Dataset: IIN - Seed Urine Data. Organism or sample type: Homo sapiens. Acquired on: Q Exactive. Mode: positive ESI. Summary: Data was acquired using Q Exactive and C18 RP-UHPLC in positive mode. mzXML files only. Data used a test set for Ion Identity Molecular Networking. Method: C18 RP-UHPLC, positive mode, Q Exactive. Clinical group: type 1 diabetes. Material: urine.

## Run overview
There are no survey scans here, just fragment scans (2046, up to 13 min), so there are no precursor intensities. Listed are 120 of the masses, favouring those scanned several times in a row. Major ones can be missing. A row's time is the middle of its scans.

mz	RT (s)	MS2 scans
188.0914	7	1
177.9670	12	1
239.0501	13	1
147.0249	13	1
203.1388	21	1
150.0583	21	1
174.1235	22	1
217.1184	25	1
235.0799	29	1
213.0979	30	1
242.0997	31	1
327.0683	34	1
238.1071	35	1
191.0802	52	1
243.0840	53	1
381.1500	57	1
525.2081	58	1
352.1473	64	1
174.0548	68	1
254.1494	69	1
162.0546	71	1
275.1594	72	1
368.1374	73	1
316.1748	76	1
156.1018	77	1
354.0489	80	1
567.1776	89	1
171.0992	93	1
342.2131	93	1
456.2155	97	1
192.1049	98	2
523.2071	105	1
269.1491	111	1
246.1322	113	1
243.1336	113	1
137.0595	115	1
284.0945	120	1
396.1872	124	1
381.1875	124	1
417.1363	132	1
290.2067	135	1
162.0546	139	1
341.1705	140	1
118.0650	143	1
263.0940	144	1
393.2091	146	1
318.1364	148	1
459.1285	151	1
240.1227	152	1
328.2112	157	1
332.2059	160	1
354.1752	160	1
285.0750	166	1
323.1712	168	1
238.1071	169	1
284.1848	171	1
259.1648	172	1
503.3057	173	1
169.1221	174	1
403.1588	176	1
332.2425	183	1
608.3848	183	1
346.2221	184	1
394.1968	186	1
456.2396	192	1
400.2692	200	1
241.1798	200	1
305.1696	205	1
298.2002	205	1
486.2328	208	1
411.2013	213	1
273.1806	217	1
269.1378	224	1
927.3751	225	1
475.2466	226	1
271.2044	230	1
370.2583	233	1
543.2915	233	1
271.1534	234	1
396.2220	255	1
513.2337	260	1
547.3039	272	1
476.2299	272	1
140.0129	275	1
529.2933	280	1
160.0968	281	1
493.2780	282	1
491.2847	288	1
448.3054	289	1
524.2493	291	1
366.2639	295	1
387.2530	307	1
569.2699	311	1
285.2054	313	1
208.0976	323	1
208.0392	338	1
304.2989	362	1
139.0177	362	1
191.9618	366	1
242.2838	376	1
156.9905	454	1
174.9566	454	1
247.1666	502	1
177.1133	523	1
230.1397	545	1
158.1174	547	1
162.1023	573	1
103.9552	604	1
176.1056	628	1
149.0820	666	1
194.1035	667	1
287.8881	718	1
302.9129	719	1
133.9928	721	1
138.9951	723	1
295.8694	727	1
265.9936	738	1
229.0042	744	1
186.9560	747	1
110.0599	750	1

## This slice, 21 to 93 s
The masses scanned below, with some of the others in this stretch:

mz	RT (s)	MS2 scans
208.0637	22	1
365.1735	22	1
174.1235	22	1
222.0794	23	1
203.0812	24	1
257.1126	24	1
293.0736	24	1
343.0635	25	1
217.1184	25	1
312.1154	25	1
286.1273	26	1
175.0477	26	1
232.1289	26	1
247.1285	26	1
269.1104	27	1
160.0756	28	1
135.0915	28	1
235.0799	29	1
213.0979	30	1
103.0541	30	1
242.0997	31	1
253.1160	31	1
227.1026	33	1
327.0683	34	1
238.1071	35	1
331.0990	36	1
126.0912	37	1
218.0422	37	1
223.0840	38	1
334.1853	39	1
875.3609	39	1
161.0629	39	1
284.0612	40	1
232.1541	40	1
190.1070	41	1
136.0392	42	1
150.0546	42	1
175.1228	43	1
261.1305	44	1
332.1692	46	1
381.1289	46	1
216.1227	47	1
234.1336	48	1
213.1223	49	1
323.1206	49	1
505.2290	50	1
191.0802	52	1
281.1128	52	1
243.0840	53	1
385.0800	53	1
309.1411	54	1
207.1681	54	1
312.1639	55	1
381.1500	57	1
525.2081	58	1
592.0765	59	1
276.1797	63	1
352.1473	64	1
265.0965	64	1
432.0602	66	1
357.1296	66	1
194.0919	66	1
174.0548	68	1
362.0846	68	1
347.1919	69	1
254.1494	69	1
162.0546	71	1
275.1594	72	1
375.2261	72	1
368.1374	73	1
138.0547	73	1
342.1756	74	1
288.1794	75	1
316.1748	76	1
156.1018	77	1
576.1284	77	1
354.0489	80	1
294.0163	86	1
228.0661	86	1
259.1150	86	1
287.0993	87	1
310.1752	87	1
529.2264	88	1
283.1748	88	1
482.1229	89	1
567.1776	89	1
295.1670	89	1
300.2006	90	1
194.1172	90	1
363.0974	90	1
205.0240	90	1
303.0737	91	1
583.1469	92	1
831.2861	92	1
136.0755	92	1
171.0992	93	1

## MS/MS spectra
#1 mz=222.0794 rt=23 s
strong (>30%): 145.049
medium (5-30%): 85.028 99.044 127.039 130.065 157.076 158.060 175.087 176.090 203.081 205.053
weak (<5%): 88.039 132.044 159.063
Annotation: Ion formula probably C8H16NO4S+. The call may need more than this one scan.
Peak assignments:
85.028: C4H5O2+ (loss of C4H11NO2S)
99.044: C5H7O2+ (loss of C3H9NO2S)
127.039: C6H7O3+
145.049: C6H9O4+ (loss of C2H7NS)
205.053: C8H13O4S+ (loss of NH3)

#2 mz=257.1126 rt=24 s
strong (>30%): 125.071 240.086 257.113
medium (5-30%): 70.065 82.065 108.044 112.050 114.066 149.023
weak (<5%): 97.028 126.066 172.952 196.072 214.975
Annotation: Ion C11H17N2O5+, likely [M+H]+ of C11H16N2O5; structure open.
Peak assignments:
70.065: C4H8N+ (loss of C7H9NO5)
82.065: C5H8N+ (loss of C6H9NO5)
97.028: C5H5O2+ (loss of C6H12N2O3)
108.044: C6H6NO+ (loss of C5H11NO4)
125.071: C6H9N2O+ (loss of C5H8O4)
149.023: C8H5O3+
240.086: C11H14NO5+ (loss of NH3)
257.113: C11H17N2O5+ (precursor)
Chance of each structure for C11H16N2O5 [M+H]+:
1-(beta-Ribofuranosyl)-1,4-dihydronicotinamide, NC(=O)C1=CN(C2OC(CO)C(O)C2O)C=CC1 0.45
none of these 0.55

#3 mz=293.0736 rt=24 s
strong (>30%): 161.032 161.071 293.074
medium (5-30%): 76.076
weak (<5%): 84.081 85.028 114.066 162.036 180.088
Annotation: Ion formula probably C11H14N2NaO6+.
Peak assignments:
76.076: C3H10NO+
161.032: C6H6N2NaO2+ (loss of C5H8O4)
161.071: C9H9N2O+ (loss of C2H5NaO5)
293.074: C11H14N2NaO6+ (precursor)

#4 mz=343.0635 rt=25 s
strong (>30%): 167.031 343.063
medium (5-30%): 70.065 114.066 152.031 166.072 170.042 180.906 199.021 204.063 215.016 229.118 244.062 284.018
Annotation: Neutral losses: C6H8O6 to 167.031. Small ions: 114.066 C4H8N3O+, 70.065 C4H8N+. Often a marker: 70.065 (proline immonium); isomers are possible. Formula: undetermined. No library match.

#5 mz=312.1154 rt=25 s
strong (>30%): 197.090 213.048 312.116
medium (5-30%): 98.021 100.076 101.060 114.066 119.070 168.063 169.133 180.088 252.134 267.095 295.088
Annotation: Ion C11H19N3NaO6+, likely [M+Na]+ of C11H19N3O6; structure open. This scan alone may not settle the call.
Peak assignments:
98.021: C2H5NNaO2+
100.076: C5H10NO+
101.060: C5H9O2+
114.066: C4H8N3O+ (loss of C7H11NaO5)
119.070: C5H11O3+ (loss of C6H8N3NaO3)
168.063: C6H11NNaO3+ (loss of C5H8N2O3)
169.133: C9H17N2O+ (loss of C2H2NNaO5)
180.088: C9H12N2O2+•
197.090: C7H14N2NaO3+ (loss of C4H5NO3)
213.048: C6H10N2NaO5+ (loss of C5H9NO)
267.095: C10H16N2NaO5+ (loss of CH3NO)
312.116: C11H19N3NaO6+ (precursor)

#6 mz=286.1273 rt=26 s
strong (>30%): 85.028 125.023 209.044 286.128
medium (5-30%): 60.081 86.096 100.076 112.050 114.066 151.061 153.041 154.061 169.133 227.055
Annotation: Ion C13H20NO6+, likely [M+H]+ of C13H19NO6; structure open. This scan alone may not settle the call.
Peak assignments:
60.081: C3H10N+
85.028: C4H5O2+
86.096: C5H12N+
100.076: C5H10NO+ (loss of C8H10O5)
125.023: C6H5O3+ (loss of C7H15NO3)
209.044: C10H9O5+
227.055: C10H11O6+ (loss of C3H9N)
286.128: C13H20NO6+ (precursor)
Chance of each structure for C13H19NO6 [M+H]+:
5-hydroxymethyl-2-furoylcarnitine, C[N+](C)(C)CC(CC(=O)[O-])OC(=O)c1ccc(CO)o1 0.41
C=C(C(=C)C(=O)OC(CC(=O)[O-])C[N+](C)(C)C)C(=O)O 0.05
none of these 0.54

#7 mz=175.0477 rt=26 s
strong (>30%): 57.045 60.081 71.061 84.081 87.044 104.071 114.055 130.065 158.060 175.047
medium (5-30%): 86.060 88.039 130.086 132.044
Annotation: Ion formula probably C7H8N2NaO2+. Another ion of the same compound would help confirm this.

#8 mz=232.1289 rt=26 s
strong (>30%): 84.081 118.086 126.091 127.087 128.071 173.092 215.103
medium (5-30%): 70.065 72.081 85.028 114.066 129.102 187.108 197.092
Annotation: [M+H]+ of C9H17N3O4; best candidate, uncertain: N-acetylhomocitrulline, CC(=O)NC(CCCCNC(N)=O)C(=O)O. Likely class: Carboxylic acids and derivatives.
Peak assignments:
70.065: C4H8N+ (loss of C5H10N2O4)
72.081: C4H10N+ (loss of C5H8N2O4)
84.081: C5H10N+ (loss of C4H8N2O4)
85.028: C4H5O2+ (loss of C5H13N3O2)
114.066: C4H8N3O+ (loss of C5H10O3)
118.086: C5H12NO2+ (loss of C4H6N2O2)
126.091: C7H12NO+ (loss of C2H6N2O3)
127.087: C6H11N2O+ (loss of C3H7NO3)
128.071: C6H10NO2+ (loss of C3H8N2O2)
129.102: C6H13N2O+ (loss of C3H5NO3)
173.092: C7H13N2O3+ (loss of C2H5NO)
187.108: C8H15N2O3+ (loss of CH3NO)
197.092: C9H13N2O3+ (loss of H2O + NH3)
215.103: C9H15N2O4+ (loss of NH3)
Chance of each structure for C9H17N3O4 [M+H]+:
N-acetylhomocitrulline, CC(=O)NC(CCCCNC(N)=O)C(=O)O 0.55
6-acetamido-2-(carbamoylamino)hexanoic acid, CC(=O)NCCCCC(NC(N)=O)C(=O)O 0.04
none of these 0.41

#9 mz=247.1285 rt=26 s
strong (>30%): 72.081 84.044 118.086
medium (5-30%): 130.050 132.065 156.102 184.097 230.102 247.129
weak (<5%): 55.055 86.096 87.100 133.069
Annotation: Likely gamma-glutamylvaline, CC(C)C(NC(=O)CCC(N)C(=O)O)C(=O)O (C10H18N2O5, [M+H]+). Likely class: Carboxylic acids and derivatives.
Peak assignments:
72.081: C4H10N+ valine immonium
84.044: C4H6NO+ (loss of C6H13NO4)
118.086: C5H12NO2+ (piece *NC(C(=O)O)C(C)C)
130.050: C5H8NO3+ (piece *C(=O)CCC(N)C(=O)O)
132.065: C5H10NO3+ (piece *C(=O)CCC(N)C(=O)O)
156.102: C8H14NO2+ (loss of C2H5NO3)
184.097: C9H14NO3+ (loss of CH5NO2)
230.102: C10H16NO5+ (loss of NH3)
247.129: C10H19N2O5+ (precursor)
Chance of each structure for C10H18N2O5 [M+H]+:
gamma-glutamylvaline, CC(C)C(NC(=O)CCC(N)C(=O)O)C(=O)O 0.71
2-amino-5-[[(1S)-1-carboxybutyl]amino]-5-oxopentanoic acid, CCCC(NC(=O)CCC(N)C(=O)O)C(=O)O 0.04
none of these 0.25

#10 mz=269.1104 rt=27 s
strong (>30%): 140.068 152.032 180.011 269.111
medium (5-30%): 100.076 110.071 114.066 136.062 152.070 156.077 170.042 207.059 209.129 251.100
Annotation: Elutes with scan 9, and the two masses fit one molecule, C10H18N2O5, as [M+H]+ there and [M+Na]+ here. That would make the ion C10H18N2NaO5+.

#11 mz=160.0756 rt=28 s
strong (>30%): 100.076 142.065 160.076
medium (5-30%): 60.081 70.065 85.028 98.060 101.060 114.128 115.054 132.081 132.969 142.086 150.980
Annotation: Ion C10H10NO+, likely [M+H]+ of C10H9NO; structure open.

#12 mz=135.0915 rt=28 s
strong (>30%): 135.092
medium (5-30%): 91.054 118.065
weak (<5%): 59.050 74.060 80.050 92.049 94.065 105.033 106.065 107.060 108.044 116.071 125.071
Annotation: Ion C8H11N2+, likely [M+H]+ of C8H10N2; structure open.
Peak assignments:
80.050: C5H6N+ (loss of C3H5N)
91.054: C7H7+ (loss of CH4N2)
92.049: C6H6N+ (loss of C2H5N)
94.065: C6H8N+ (loss of C2H3N)
106.065: C7H8N+ (loss of CH3N)
107.060: C6H7N2+ (loss of C2H4)
118.065: C8H8N+ (loss of NH3)
135.092: C8H11N2+ (precursor)

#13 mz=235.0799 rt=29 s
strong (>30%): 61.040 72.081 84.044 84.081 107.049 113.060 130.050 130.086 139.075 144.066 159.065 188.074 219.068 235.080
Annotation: Ion C8H12N4NaO3+, likely [M+Na]+ of C8H12N4O3; structure open. Another ion of the same compound would help confirm this.
Peak assignments:
72.081: C4H10N+ (loss of C4H2N3NaO3)
84.044: C4H6NO+ (loss of C4H6N3NaO2)
84.081: C5H10N+ (loss of C3H2N3NaO3)
113.060: C6H9O2+ (loss of C2H3N4NaO)
130.050: C5H8NO3+ (loss of C3H4N3Na)
130.086: C6H12NO2+ (loss of C2N3NaO)
144.066: C6H10NO3+ (loss of C2H2N3Na)
235.080: C8H12N4NaO3+ (precursor)

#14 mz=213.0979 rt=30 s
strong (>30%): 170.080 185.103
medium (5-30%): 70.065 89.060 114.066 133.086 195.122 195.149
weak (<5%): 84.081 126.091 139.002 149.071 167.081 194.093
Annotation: Elutes with scan 13, and the two masses fit one molecule, C8H12N4O3, as [M+Na]+ there and [M+H]+ here. [M+H]+ of C8H12N4O3; best candidate, uncertain: CN(C=O)c1c(N)n(C)c(=O)n(C)c1=O.
Peak assignments:
70.065: C4H8N+ (loss of C4H5N3O3)
84.081: C5H10N+ (loss of C3H3N3O3)
89.060: C4H9O2+ (loss of C4H4N4O)
114.066: C4H8N3O+ (loss of C4H5NO2)
126.091: C7H12NO+ (loss of CHN3O2)
170.080: C6H10N4O2+•
185.103: C7H13N4O2+ (loss of CO)
Chance of each structure for C8H12N4O3 [M+H]+:
CN(C=O)c1c(N)n(C)c(=O)n(C)c1=O 0.53
none of these 0.47

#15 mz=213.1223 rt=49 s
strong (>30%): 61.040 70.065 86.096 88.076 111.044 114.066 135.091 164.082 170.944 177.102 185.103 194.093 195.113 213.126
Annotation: Neutral losses: H2O to 195.113, 2 H2O to 177.102. Small ions: 135.091 C8H11N2+, 111.044 C6H7O2+, 88.076 C4H10NO+, 86.096 C5H12N+, 70.065 C4H8N+. Often a marker: 86.096 (leucine or isoleucine immonium), 70.065 (proline immonium); isomers are possible. Formula: undetermined. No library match.

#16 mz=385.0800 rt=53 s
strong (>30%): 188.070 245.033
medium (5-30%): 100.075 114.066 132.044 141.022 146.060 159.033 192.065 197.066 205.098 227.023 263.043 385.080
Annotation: Small ions: 114.066 C4H8N3O+, 100.075 C5H10NO+. Candidate ion formulas, none certain: C14H17N4O7S+ 0.15. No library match.

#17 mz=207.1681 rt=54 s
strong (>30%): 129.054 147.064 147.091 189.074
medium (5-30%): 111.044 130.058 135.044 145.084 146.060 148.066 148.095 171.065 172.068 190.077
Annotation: Formula: undetermined. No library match.

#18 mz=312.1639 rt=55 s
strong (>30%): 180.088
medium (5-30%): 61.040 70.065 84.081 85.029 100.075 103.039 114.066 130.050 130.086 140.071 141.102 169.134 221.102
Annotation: Small ions: 141.102 C7H13N2O+, 140.071 C7H10NO2+, 130.086 C6H12NO2+, 130.050 C5H8NO3+, 114.066 C4H8N3O+, 103.039 C4H7O3+, 100.075 C5H10NO+, 85.029 C4H5O2+, 84.081 C5H10N+, 70.065 C4H8N+. Formula: undetermined. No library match.

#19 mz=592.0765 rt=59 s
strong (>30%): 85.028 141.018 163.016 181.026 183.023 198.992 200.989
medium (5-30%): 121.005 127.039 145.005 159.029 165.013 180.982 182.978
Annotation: Ion formula probably C18H31Cl3NO14+. What was isolated is the M+2 isotope of that ion.

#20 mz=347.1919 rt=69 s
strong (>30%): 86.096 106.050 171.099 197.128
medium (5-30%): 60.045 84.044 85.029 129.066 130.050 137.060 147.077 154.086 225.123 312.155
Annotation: Ion C14H27N4O6+, likely [M+NH4]+ of C14H23N3O6; structure open.
Peak assignments:
60.045: C2H6NO+
84.044: C4H6NO+
85.029: C4H5O2+
86.096: C5H12N+
106.050: C3H8NO3+
129.066: C5H9N2O2+
130.050: C5H8NO3+
137.060: C8H9O2+
147.077: C5H11N2O3+
154.086: C8H12NO2+ (loss of C6H15N3O4)
197.128: C10H17N2O2+ (loss of C4H10N2O4)
225.123: C11H17N2O3+ (loss of C3H10N2O3)
312.155: C14H22N3O5+ (loss of H2O + NH3)
Chance of each structure:
Gln-Ile-Ser, CCC(C)C(NC(=O)C(N)CCC(N)=O)C(=O)NC(CO)C(=O)O as [M+H]+ 0.05
Gln-Leu-Ser, CC(C)CC(NC(=O)C(N)CCC(N)=O)C(=O)NC(CO)C(=O)O as [M+H]+ 0.05
CC(C)CC(NC(=O)C1CCC(=O)N1)C(=O)NC(CO)C(=O)O as [M+NH4]+ (in silico) 0.04
none of these 0.86

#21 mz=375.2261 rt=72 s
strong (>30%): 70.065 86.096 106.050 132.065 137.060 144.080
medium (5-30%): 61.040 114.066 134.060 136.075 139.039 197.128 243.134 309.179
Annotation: Small ions: 144.080 C10H10N+, 139.039 C7H7O3+, 137.060 C8H9O2+, 136.075 C8H10NO+, 132.065 C5H10NO3+, 114.066 C4H8N3O+, 106.050 C3H8NO3+, 86.096 C5H12N+, 70.065 C4H8N+. Often a marker: 136.075 (tyrosine immonium), 86.096 (leucine or isoleucine immonium), 70.065 (proline immonium); isomers are possible. Candidate ion formulas, none certain: C21H31N2O4+ 0.13. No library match.

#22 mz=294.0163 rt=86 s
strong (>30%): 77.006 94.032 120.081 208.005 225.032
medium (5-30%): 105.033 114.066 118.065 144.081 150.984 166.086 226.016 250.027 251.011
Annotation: Neutral losses: HNCO to 251.011, CO2 to 250.027. Small ions: 118.065 C8H8N+. Formula: undetermined. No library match.

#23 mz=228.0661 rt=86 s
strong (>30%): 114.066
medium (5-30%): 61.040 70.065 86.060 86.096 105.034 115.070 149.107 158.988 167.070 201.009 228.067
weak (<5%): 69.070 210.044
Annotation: Ion formula probably C8H15NNaO3S+. Another ion of the same compound would help confirm this.

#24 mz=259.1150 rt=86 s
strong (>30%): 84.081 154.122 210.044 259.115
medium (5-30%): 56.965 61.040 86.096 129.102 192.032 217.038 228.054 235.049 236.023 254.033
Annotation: Small ions: 154.122 C9H16NO+, 129.102 C6H13N2O+, 86.096 C5H12N+, 84.081 C5H10N+. Often a marker: 86.096 (leucine or isoleucine immonium), 84.081 (lysine or pipecolate immonium); isomers are possible. Formula: undetermined. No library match.

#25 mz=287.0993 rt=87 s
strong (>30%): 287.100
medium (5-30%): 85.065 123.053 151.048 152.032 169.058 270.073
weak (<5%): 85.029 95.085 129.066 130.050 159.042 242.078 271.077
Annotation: [M+Na]+ of C13H16N2O4: Phenylacetylglutamine, NC(=O)CCC(NC(=O)Cc1ccccc1)C(=O)O. Likely class: Carboxylic acids and derivatives.
Peak assignments:
85.029: C4H5O2+
85.065: C5H9O+
95.085: C7H11+ (loss of C6H5N2NaO4)
123.053: C4H8N2NaO+ (loss of C9H8O3)
129.066: C5H9N2O2+ (loss of C8H7NaO2)
130.050: C5H8NO3+ (piece *C(CCC(N)=O)C(=O)O)
151.048: C5H8N2NaO2+ (loss of C8H8O2)
152.032: C5H7NNaO3+ (loss of C8H9NO)
159.042: C8H8NaO2+ (loss of C5H8N2O2)
169.058: C5H10N2NaO3+ (loss of C8H6O)
242.078: C12H13NNaO3+ (loss of CH3NO)
270.073: C13H13NNaO4+ (loss of NH3)
287.100: C13H16N2NaO4+ (precursor)
Chance of each structure for C13H16N2O4 [M+Na]+:
Phenylacetylglutamine, NC(=O)CCC(NC(=O)Cc1ccccc1)C(=O)O 0.93
none of these 0.07

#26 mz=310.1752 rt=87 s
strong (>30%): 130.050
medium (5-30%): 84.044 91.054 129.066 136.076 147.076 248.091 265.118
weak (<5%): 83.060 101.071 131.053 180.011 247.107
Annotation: Ion formula probably C15H24N3O4+. Likely class: Carboxylic acids and derivatives.
Peak assignments:
84.044: C4H6NO+
91.054: C7H7+
129.066: C5H9N2O2+ (loss of C10H15NO2)
130.050: C5H8NO3+ (loss of C10H16N2O)
136.076: C8H10NO+ (loss of C7H14N2O3)
147.076: C5H11N2O3+ (loss of C10H13NO)
265.118: C13H17N2O4+ (loss of C2H7N)

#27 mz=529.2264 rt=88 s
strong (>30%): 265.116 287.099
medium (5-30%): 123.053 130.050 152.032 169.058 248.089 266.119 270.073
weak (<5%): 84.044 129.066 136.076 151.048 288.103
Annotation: Comes out with scan 25, and together they fit one molecule, C13H16N2O4, as [M+Na]+ there and [2M+H]+ here. That would make the ion C26H33N4O8+.
Peak assignments:
130.050: C5H8NO3+

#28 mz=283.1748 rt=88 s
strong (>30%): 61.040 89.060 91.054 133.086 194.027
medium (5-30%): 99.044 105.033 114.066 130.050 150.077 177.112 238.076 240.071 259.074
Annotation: [M+H]+ of C12H26O7; probably Hexaethylene glycol, OCCOCCOCCOCCOCCOCCO or a near isomer.
Peak assignments:
89.060: C4H9O2+ (loss of C8H18O5)
91.054: C7H7+
99.044: C5H7O2+
105.033: C7H5O+
133.086: C6H13O3+ (loss of C6H14O4)
177.112: C8H17O4+ (loss of C4H10O3)
Chance of each structure for C12H26O7 [M+H]+:
Hexaethylene glycol, OCCOCCOCCOCCOCCOCCO 0.47
none of these 0.53

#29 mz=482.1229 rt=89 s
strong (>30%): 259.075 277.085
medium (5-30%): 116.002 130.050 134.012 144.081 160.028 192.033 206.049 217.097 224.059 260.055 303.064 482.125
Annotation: Small ions: 144.081 C10H10N+, 130.050 C5H8NO3+. Formula: undetermined. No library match.

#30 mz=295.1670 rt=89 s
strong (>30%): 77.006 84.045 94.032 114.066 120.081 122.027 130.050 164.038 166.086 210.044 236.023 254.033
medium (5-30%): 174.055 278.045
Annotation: Small ions: 130.050 C5H8NO3+, 120.081 C8H10N+, 84.045 C4H6NO+. Often a marker: 120.081 (phenylalanine immonium), 84.045 (glutamate or glutamine fragment); isomers are possible. Formula: undetermined. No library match.

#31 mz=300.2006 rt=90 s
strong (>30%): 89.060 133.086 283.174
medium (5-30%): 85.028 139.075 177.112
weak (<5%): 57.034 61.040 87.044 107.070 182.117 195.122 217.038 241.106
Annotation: Comes out with scan 28, and together they fit one molecule, C12H26O7, as [M+H]+ there and [M+NH4]+ here. Likely Hexaethylene glycol, OCCOCCOCCOCCOCCOCCO (C12H26O7, [M+NH4]+). Likely class: Organooxygen compounds.
Peak assignments:
57.034: C3H5O+
85.028: C4H5O2+
89.060: C4H9O2+ (piece *CCOCCO)
133.086: C6H13O3+ (piece *CCOCCOCCO)
139.075: C8H11O2+
283.174: C12H27O7+ (loss of NH3)
Chance of each structure for C12H26O7 [M+NH4]+:
Hexaethylene glycol, OCCOCCOCCOCCOCCOCCO 0.76
none of these 0.24

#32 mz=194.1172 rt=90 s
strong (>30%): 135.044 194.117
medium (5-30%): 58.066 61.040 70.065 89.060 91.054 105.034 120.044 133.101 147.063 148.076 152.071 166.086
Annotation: Ion C11H16NO2+, likely [M+H]+ of C11H15NO2; structure open.
Peak assignments:
58.066: C3H8N+ (loss of C8H8O2)
70.065: C4H8N+ (loss of C7H8O2)
91.054: C7H7+ (loss of C4H9NO2)
105.034: C7H5O+ (loss of C4H11NO)
120.044: C7H6NO+ (loss of C4H10O)
133.101: C10H13+ (loss of CH3NO2)
135.044: C8H7O2+ (loss of C3H9N)
148.076: C9H10NO+ (loss of C2H6O)
152.071: C8H10NO2+ (loss of C3H6)
166.086: C9H12NO2+ (loss of C2H4)
194.117: C11H16NO2+ (precursor)

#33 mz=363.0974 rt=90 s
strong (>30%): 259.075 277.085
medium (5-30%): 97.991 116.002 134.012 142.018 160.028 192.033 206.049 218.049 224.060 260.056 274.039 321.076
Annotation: Reads as calcium adduct ion (CaC14H19N4O5+).

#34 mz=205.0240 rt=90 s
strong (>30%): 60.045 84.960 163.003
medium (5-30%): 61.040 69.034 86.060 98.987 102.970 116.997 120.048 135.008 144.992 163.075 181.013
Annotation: Reads as calcium adduct ion (CaC3H9N4O4+).

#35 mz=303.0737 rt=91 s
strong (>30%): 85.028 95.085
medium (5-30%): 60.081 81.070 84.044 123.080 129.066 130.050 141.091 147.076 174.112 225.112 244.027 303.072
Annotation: Comes out with scan 25, and the two masses fit one molecule, C13H16N2O4, as [M+Na]+ there and [M+K]+ here. [M+K]+ of C13H16N2O4; best candidate, uncertain: Phenylacetylglutamine, NC(=O)CCC(NC(=O)Cc1ccccc1)C(=O)O. Another ion of the same compound would help confirm this.
Peak assignments:
60.081: C3H10N+
81.070: C6H9+
84.044: C4H6NO+
85.028: C4H5O2+
95.085: C7H11+
123.080: C8H11O+ (loss of C5H5KN2O3)
129.066: C5H9N2O2+ (loss of C8H7KO2)
130.050: C5H8NO3+ (loss of C8H8KNO)
141.091: C8H13O2+ (loss of C5H3KN2O2)
147.076: C5H11N2O3+ (loss of C8H5KO)
303.072: C13H16KN2O4+ (precursor)

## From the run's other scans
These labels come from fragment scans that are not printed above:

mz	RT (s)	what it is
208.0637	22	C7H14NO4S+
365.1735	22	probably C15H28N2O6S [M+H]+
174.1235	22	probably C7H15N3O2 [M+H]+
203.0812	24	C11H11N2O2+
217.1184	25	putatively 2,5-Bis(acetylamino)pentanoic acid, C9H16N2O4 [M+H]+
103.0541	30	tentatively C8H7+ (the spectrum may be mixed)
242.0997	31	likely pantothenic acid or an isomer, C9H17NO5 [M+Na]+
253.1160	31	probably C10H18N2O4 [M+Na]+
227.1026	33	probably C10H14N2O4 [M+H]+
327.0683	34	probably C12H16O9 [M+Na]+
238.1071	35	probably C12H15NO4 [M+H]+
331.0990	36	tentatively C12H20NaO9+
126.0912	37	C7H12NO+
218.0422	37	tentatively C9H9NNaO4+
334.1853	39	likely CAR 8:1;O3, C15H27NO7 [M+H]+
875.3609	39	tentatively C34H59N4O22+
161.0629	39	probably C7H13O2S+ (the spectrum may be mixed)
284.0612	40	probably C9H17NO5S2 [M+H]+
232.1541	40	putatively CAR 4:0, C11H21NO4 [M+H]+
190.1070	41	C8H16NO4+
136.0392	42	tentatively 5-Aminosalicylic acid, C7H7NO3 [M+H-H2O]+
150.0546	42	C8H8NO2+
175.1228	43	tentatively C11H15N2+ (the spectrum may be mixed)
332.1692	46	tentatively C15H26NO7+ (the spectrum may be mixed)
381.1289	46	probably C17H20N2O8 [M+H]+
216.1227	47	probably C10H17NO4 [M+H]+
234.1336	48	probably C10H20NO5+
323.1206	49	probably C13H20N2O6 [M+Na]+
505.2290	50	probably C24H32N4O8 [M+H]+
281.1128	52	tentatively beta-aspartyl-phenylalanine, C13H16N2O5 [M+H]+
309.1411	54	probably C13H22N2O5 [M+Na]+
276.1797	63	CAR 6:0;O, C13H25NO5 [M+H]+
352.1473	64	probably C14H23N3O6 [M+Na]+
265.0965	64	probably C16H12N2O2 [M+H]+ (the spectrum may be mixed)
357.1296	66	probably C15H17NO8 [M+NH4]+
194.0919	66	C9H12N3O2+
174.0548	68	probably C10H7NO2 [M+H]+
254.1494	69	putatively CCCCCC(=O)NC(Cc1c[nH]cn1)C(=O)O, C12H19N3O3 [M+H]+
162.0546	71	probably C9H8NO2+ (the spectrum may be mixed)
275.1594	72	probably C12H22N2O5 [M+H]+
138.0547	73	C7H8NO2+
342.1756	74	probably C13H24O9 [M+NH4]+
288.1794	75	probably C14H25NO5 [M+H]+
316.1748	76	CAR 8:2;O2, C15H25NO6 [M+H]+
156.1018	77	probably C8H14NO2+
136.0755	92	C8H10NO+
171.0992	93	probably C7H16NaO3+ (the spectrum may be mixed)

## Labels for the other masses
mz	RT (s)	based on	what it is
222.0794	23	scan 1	tentatively C8H16NO4S+
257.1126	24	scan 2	probably C11H16N2O5 [M+H]+
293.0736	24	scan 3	tentatively C11H14N2NaO6+
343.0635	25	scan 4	not assigned
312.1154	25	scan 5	probably C11H19N3O6 [M+Na]+
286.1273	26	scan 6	probably C13H19NO6 [M+H]+
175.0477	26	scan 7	tentatively C7H8N2NaO2+
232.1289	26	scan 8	tentatively N-acetylhomocitrulline, C9H17N3O4 [M+H]+
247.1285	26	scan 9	likely gamma-glutamylvaline, C10H18N2O5 [M+H]+
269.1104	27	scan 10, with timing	probably [M+Na]+ of the molecule that gives 247.1285 (likely gamma-glutamylvaline)
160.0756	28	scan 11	probably C10H9NO [M+H]+
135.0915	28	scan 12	probably C8H10N2 [M+H]+
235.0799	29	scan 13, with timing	probably [M+Na]+ of the molecule that gives 213.0979 (tentatively CN(C=O)c1c(N)n(C)c(=O)n(C)c1=O)
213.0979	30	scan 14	tentatively CN(C=O)c1c(N)n(C)c(=O)n(C)c1=O, C8H12N4O3 [M+H]+
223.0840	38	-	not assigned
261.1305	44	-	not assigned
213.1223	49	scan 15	not assigned
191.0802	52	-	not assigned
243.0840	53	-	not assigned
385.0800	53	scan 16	not assigned
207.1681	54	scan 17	not assigned
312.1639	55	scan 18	not assigned
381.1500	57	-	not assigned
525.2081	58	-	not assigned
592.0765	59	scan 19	perhaps an isotope peak of C18H31Cl3NO14+
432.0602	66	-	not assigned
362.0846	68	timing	probably [M+Na]+ of the molecule that gives 357.1296 (C15H17NO8)
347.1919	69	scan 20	probably C14H23N3O6 [M+NH4]+
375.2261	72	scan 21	not assigned
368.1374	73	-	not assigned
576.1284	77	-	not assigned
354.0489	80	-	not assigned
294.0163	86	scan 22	not assigned
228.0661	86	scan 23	tentatively C8H15NNaO3S+
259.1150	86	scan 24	not assigned
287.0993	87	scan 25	Phenylacetylglutamine, C13H16N2O4 [M+Na]+
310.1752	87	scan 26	tentatively C15H24N3O4+
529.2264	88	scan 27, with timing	probably [2M+H]+ of the molecule that gives 287.0993 (Phenylacetylglutamine)
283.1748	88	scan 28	likely Hexaethylene glycol or an isomer, C12H26O7 [M+H]+, usually a lab contaminant
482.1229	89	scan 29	not assigned
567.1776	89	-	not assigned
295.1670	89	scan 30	not assigned
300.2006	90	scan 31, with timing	probably [M+NH4]+ of the molecule that gives 283.1748 (likely Hexaethylene glycol or an isomer), usually a lab contaminant
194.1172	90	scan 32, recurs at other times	probably C11H15NO2 [M+H]+ (perhaps background, or a peak's tail)
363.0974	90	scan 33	probably a calcium adduct ion
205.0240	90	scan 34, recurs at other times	probably a calcium adduct ion (perhaps background, or a peak's tail)
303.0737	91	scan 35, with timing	probably [M+K]+ of the molecule that gives 287.0993 (Phenylacetylglutamine)
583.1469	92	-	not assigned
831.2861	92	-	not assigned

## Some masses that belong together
- At 26 s, 2 masses probably come from one molecule, likely gamma-glutamylvaline (C10H18N2O5): 247.1285 [M+H]+ and 269.1104 [M+Na]+.
- At 30 s, 2 masses probably come from one molecule, tentatively CN(C=O)c1c(N)n(C)c(=O)n(C)c1=O (C8H12N4O3): 213.0979 [M+H]+ and 235.0799 [M+Na]+.
- At 66 s, 2 masses probably come from one molecule, C15H17NO8: 357.1296 [M+NH4]+ and 362.0846 [M+Na]+.
- At 87 s, 3 masses probably come from one molecule, Phenylacetylglutamine (C13H16N2O4): 287.0993 [M+Na]+, 303.0737 [M+K]+ and 529.2264 [2M+H]+.
- At 88 s, 2 masses probably come from one molecule, likely Hexaethylene glycol or an isomer (C12H26O7), usually a lab contaminant: 283.1748 [M+H]+ and 300.2006 [M+NH4]+.